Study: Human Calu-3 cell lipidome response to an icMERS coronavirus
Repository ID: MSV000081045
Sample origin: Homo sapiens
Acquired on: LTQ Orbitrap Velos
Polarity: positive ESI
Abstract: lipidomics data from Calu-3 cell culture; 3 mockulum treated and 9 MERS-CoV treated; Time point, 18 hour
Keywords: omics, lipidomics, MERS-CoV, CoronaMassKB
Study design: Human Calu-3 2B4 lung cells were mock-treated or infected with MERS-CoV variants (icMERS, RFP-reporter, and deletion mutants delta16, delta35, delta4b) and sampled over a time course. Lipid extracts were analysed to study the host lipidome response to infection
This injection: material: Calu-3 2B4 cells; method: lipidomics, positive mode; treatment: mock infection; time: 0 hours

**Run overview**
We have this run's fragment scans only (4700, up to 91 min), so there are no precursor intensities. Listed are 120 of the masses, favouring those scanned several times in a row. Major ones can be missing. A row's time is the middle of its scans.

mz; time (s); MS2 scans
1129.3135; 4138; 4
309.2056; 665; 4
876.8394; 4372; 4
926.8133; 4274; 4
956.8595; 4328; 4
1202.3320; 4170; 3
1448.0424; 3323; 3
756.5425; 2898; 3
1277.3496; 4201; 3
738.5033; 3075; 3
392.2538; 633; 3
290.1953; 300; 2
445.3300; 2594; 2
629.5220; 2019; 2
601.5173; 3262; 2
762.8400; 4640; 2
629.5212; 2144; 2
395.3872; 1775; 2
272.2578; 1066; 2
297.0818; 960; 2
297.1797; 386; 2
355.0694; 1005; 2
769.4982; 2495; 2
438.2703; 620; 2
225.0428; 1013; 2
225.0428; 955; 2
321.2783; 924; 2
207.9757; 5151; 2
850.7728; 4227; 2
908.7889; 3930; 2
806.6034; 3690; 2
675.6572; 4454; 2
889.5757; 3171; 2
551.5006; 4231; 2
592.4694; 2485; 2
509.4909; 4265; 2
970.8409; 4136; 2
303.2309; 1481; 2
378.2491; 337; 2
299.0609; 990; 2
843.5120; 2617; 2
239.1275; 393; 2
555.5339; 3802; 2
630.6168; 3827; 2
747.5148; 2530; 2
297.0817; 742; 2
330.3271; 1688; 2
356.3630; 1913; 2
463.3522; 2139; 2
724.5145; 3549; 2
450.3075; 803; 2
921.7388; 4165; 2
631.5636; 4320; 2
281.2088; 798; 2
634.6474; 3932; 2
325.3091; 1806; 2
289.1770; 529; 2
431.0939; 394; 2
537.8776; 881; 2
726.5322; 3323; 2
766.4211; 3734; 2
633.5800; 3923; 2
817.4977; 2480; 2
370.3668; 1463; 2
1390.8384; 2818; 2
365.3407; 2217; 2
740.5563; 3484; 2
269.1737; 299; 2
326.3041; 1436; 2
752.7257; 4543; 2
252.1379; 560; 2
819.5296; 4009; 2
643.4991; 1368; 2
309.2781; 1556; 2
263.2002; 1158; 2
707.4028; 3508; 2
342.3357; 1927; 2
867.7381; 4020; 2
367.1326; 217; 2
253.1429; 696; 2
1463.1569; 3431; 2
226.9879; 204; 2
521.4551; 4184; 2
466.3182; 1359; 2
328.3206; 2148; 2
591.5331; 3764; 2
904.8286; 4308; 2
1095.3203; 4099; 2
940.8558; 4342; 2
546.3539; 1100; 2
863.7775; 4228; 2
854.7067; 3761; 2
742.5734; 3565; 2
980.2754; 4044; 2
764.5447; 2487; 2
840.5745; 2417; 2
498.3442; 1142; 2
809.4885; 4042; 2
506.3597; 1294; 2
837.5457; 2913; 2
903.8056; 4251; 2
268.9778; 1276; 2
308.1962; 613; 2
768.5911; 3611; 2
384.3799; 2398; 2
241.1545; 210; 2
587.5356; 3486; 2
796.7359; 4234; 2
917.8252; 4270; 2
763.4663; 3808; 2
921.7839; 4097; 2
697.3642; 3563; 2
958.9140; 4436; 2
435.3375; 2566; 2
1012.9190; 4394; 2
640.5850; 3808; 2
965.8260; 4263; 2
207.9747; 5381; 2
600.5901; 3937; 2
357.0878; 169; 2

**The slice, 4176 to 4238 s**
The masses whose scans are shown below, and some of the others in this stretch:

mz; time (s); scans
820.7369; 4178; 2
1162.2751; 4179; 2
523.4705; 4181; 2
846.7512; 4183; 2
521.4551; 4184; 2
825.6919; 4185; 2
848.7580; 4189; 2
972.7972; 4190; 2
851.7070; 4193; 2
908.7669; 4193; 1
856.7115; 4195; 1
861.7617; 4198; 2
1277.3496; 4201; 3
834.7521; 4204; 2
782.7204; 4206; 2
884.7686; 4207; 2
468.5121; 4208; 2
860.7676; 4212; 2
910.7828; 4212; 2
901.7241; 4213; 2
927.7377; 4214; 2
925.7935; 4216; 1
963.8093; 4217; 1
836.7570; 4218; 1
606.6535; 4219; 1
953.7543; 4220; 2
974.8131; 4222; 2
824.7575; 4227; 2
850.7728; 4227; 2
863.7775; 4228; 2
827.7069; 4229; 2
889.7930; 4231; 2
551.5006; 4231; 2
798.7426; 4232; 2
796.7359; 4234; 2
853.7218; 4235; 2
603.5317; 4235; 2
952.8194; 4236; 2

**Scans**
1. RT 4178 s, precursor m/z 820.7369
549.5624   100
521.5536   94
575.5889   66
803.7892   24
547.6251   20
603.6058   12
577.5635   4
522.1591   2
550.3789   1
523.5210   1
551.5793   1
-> Ion formula C51H98NO6+; adduct and structure open. Likely class: Glycerolipids. This scan alone may not settle the call.
Peak assignments: 603.6058 = C41H79O2+; 549.5624 = C37H73O2+

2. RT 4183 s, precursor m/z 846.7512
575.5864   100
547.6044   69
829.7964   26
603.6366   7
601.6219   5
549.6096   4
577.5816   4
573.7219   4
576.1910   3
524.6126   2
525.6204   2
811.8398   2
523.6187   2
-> Ion formula C53H100NO6+; adduct and structure open. This scan alone may not settle the call.

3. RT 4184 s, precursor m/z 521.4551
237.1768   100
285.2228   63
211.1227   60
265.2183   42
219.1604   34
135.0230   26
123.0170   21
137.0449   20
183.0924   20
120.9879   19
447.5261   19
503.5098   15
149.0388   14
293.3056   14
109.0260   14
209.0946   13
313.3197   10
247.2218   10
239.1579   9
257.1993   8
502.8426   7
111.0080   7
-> Ion formula C33H61O4+; adduct and structure open. This scan alone may not settle the call.

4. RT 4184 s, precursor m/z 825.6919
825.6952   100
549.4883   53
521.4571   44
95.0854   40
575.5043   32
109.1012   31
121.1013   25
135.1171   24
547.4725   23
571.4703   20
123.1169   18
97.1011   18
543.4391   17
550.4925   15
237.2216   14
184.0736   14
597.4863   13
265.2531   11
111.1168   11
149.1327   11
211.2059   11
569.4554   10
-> C51H94NaO6+; most likely C51H94O6 as [M+Na]+. No structure assigned. Likely class: Glycerolipids.
Peak assignments: 825.6952 = C51H94NaO6+ precursor; 597.4863 = C37H66NaO4+; 569.4554 = C35H62NaO4+; 521.4571 = C33H61O4+; 265.2531 = C18H33O+; 237.2216 = C16H29O+; 211.2059 = C14H27O+; 149.1327 = C11H17+; 135.1171 = C10H15+; 123.1169 = C9H15+; 121.1013 = C9H13+; 111.1168 = C8H15+; 109.1012 = C8H13+; 97.1011 = C7H13+; 95.0854 = C7H11+

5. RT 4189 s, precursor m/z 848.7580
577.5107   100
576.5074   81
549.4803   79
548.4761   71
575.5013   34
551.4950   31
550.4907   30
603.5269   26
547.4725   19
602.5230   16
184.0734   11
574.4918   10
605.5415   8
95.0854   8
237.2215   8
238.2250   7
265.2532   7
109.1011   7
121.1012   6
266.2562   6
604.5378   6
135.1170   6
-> Best ion formula, uncertain: C53H100NO6+. What was isolated is the M+2 isotope of that ion.

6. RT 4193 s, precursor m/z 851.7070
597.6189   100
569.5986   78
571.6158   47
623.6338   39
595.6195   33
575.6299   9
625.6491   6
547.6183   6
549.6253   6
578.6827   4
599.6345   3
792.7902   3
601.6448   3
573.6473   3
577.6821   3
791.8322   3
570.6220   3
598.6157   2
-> C53H96NaO6+; most likely C53H96O6 as [M+Na]+. No structure assigned. Likely class: Glycerolipids. This scan alone may not settle the call.
Peak assignments: 625.6491 = C41H85O3+; 623.6338 = C41H83O3+; 597.6189 = C39H81O3+; 595.6195 = C43H79+; 547.6183 = C39H79+

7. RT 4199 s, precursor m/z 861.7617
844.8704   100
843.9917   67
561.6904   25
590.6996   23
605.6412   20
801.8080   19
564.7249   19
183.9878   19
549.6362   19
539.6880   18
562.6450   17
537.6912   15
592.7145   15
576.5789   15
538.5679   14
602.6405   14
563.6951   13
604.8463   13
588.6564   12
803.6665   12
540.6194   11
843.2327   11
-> Best ion formula, uncertain: C53H101N2O6+. This ion alone may not settle the call.

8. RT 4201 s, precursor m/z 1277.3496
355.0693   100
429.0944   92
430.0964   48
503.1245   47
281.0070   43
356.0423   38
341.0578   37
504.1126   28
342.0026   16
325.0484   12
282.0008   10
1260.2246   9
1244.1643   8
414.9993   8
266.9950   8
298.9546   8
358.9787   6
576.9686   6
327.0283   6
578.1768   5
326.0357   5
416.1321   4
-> Likely siloxane background ion. This scan alone may not settle the call.

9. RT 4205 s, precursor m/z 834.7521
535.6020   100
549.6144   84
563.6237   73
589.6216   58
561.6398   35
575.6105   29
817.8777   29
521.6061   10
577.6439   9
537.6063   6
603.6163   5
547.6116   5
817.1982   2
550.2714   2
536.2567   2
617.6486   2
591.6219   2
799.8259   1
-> Ion formula C52H100NO6+; adduct and structure open. This scan alone may not settle the call.

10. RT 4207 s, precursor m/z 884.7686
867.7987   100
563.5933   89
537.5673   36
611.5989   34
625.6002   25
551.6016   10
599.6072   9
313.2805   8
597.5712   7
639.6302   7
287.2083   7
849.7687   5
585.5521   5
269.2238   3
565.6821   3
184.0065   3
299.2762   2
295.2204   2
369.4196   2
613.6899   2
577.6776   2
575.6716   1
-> Best ion formula, uncertain: C56H102NO6+.

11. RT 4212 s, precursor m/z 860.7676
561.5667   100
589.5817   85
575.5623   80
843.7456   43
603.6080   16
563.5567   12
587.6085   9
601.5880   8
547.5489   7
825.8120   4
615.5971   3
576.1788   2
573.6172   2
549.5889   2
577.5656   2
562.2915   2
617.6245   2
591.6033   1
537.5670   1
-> Best ion formula, uncertain: C54H102NO6+.
Peak assignments: 843.7456 = C54H99O6+ (loss of NH3); 603.6080 = C41H79O2+

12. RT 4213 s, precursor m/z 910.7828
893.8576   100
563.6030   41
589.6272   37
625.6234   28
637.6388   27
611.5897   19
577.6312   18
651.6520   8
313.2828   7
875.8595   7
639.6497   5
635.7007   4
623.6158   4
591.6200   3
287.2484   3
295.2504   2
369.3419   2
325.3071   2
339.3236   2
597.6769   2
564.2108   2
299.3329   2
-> Best ion formula, uncertain: C58H104NO6+. This scan alone may not settle the call.

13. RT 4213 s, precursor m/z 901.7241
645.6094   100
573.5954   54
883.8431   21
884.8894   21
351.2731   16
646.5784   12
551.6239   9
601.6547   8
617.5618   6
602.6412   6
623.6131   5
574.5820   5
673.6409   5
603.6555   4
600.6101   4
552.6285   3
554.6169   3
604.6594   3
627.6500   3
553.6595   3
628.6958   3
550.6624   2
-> Ion formula C57H98NaO6+; adduct and structure open. This scan alone may not settle the call.

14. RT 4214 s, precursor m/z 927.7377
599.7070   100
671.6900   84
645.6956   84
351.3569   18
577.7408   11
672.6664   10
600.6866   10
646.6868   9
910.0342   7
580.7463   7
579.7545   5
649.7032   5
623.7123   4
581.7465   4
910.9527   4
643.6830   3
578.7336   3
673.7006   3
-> Ion formula C59H100NaO6+; adduct and structure open. This scan alone may not settle the call.

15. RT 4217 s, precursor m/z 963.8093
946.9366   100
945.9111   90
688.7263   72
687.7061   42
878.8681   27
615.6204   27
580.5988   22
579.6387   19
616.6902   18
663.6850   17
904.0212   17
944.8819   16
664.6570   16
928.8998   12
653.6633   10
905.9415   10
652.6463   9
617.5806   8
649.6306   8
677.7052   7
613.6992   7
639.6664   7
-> Best ion formula, uncertain: C61H107N2O6+. This ion alone may not settle the call.

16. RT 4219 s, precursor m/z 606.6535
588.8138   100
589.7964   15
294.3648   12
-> Likely inorganic or metal-containing ion. This scan alone may not settle the call.

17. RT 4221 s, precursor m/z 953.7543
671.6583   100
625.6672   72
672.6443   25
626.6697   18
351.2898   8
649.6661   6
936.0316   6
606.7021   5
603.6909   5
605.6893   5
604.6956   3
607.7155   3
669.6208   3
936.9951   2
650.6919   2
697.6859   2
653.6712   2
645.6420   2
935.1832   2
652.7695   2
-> Best ion formula, uncertain: C61H102NaO6+.
Peak assignments: 672.6443 = C45H84O3+•; 671.6583 = C42H87O5+; 649.6661 = C47H85+; 625.6672 = C45H85+; 351.2898 = C22H39O3+

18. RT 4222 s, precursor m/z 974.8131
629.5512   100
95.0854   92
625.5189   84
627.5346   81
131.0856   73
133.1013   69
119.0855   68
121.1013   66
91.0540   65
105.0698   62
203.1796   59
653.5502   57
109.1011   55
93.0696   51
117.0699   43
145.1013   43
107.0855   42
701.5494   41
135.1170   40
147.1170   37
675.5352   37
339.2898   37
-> triacylglycerol; TG 60:9; C63H104O6; [M+NH4]+. Only the total of carbons and double bonds is known.
Peak assignments: 701.5494 = C47H73O4+; 675.5352 = C45H71O4+; 653.5502 = C43H73O4+; 629.5512 = C41H73O4+; 627.5346 = C41H71O4+; 625.5189 = C41H69O4+; 339.2898 = C21H39O3+; 203.1796 = C15H23+; 147.1170 = C11H15+; 145.1013 = C11H13+; 135.1170 = C10H15+; 133.1013 = C10H13+; 131.0856 = C10H11+; 121.1013 = C9H13+; 119.0855 = C9H11+; 117.0699 = C9H9+; 109.1011 = C8H13+; 107.0855 = C8H11+; 105.0698 = C8H9+; 95.0854 = C7H11+; 93.0696 = C7H9+; 91.0540 = C7H7+

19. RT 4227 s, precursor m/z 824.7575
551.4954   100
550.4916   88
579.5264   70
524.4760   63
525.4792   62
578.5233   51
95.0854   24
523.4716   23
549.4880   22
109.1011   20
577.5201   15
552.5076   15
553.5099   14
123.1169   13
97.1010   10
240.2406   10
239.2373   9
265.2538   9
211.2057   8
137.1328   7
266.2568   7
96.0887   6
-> By mass alone: 137.1328 C10H17+, 123.1169 C9H15+, 109.1011 C8H13+, 97.1010 C7H13+, 95.0854 C7H11+.

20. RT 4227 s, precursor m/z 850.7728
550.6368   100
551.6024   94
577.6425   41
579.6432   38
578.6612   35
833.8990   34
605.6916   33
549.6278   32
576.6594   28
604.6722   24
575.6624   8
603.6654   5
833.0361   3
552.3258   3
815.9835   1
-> Best ion formula, uncertain: C53H102NO6+. What was isolated is the M+2 isotope of that ion.

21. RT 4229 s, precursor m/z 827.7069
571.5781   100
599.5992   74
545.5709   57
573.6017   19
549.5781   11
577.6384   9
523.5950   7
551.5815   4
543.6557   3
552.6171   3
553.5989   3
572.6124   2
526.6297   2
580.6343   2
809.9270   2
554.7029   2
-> C51H96NaO6+; most likely C51H96O6 as [M+Na]+. No structure assigned. Likely class: Glycerolipids. This scan alone may not settle the call.
Peak assignments: 599.5992 = C38H79O4+; 571.5781 = C38H76NaO+

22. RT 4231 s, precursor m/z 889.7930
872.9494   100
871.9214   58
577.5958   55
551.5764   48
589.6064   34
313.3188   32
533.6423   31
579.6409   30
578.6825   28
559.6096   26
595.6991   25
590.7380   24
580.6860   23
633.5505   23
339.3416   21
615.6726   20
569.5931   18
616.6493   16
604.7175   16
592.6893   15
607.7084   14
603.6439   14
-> Best ion formula, uncertain: C55H105N2O6+. This ion alone may not settle the call.

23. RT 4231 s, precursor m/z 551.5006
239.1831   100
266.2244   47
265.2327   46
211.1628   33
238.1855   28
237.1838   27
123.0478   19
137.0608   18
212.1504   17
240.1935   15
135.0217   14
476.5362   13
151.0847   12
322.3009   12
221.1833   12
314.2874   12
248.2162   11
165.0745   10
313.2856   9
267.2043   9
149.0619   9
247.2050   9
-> Best ion formula, uncertain: C35H67O4+. This scan alone may not settle the call.

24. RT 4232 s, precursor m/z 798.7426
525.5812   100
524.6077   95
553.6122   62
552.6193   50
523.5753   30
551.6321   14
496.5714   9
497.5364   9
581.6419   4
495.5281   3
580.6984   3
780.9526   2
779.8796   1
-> Best ion formula, uncertain: C49H98NO6+. What was isolated is the M+2 isotope of that ion.

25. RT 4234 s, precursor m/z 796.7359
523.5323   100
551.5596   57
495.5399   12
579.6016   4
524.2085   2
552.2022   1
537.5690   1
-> Ion formula C49H98NO6+; adduct and structure open. This scan alone may not settle the call.

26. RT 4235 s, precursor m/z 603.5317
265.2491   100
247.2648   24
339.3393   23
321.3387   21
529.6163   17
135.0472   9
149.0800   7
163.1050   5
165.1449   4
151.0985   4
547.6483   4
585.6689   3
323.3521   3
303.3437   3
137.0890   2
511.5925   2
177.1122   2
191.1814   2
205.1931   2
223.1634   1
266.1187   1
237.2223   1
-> Ion formula C39H71O4+; adduct and structure open. This scan alone may not settle the call. Some main peaks are unassigned, so the spectrum may be mixed.

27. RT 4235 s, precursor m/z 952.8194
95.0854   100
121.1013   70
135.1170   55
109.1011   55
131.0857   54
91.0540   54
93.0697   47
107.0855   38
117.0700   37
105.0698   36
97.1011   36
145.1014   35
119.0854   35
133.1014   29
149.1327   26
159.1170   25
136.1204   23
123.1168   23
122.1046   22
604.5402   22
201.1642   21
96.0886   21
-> Best ion formula, uncertain: C61H108NO6+.

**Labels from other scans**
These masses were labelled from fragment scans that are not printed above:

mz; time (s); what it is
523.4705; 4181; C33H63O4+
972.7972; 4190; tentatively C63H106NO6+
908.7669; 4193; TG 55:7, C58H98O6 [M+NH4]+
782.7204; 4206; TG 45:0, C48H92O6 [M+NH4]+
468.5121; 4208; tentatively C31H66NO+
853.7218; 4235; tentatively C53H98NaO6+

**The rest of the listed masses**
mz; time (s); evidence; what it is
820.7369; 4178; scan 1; probably C51H98NO6+
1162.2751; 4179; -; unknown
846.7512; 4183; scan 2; probably C53H100NO6+
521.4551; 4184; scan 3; probably C33H61O4+
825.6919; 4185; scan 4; probably C51H94O6 [M+Na]+
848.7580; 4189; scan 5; perhaps an isotope peak of C53H100NO6+
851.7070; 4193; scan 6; probably C53H96O6 [M+Na]+
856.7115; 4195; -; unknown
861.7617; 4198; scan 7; tentatively C53H101N2O6+
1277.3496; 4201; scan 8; probably a siloxane background ion
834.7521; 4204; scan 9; probably C52H100NO6+
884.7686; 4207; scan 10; tentatively C56H102NO6+
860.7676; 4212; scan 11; tentatively C54H102NO6+
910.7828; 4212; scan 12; tentatively C58H104NO6+
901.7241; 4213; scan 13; probably C57H98NaO6+
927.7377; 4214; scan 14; probably C59H100NaO6+
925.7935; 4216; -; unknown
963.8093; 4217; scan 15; tentatively C61H107N2O6+
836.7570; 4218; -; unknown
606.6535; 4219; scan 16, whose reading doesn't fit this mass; unknown
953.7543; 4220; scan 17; tentatively C61H102NaO6+
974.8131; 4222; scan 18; TG 60:9, C63H104O6 [M+NH4]+
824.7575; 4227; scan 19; unknown
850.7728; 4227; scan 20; perhaps an isotope peak of C53H102NO6+
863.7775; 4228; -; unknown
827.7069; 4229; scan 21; probably C51H96O6 [M+Na]+
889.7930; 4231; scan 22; tentatively C55H105N2O6+
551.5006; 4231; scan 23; tentatively C35H67O4+
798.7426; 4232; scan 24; perhaps an isotope peak of C49H98NO6+
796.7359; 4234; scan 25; probably C49H98NO6+
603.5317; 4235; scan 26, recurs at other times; probably C39H71O4+ (the spectrum may be mixed) (perhaps background, or a peak's tail)
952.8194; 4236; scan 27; perhaps an isotope peak of C61H108NO6+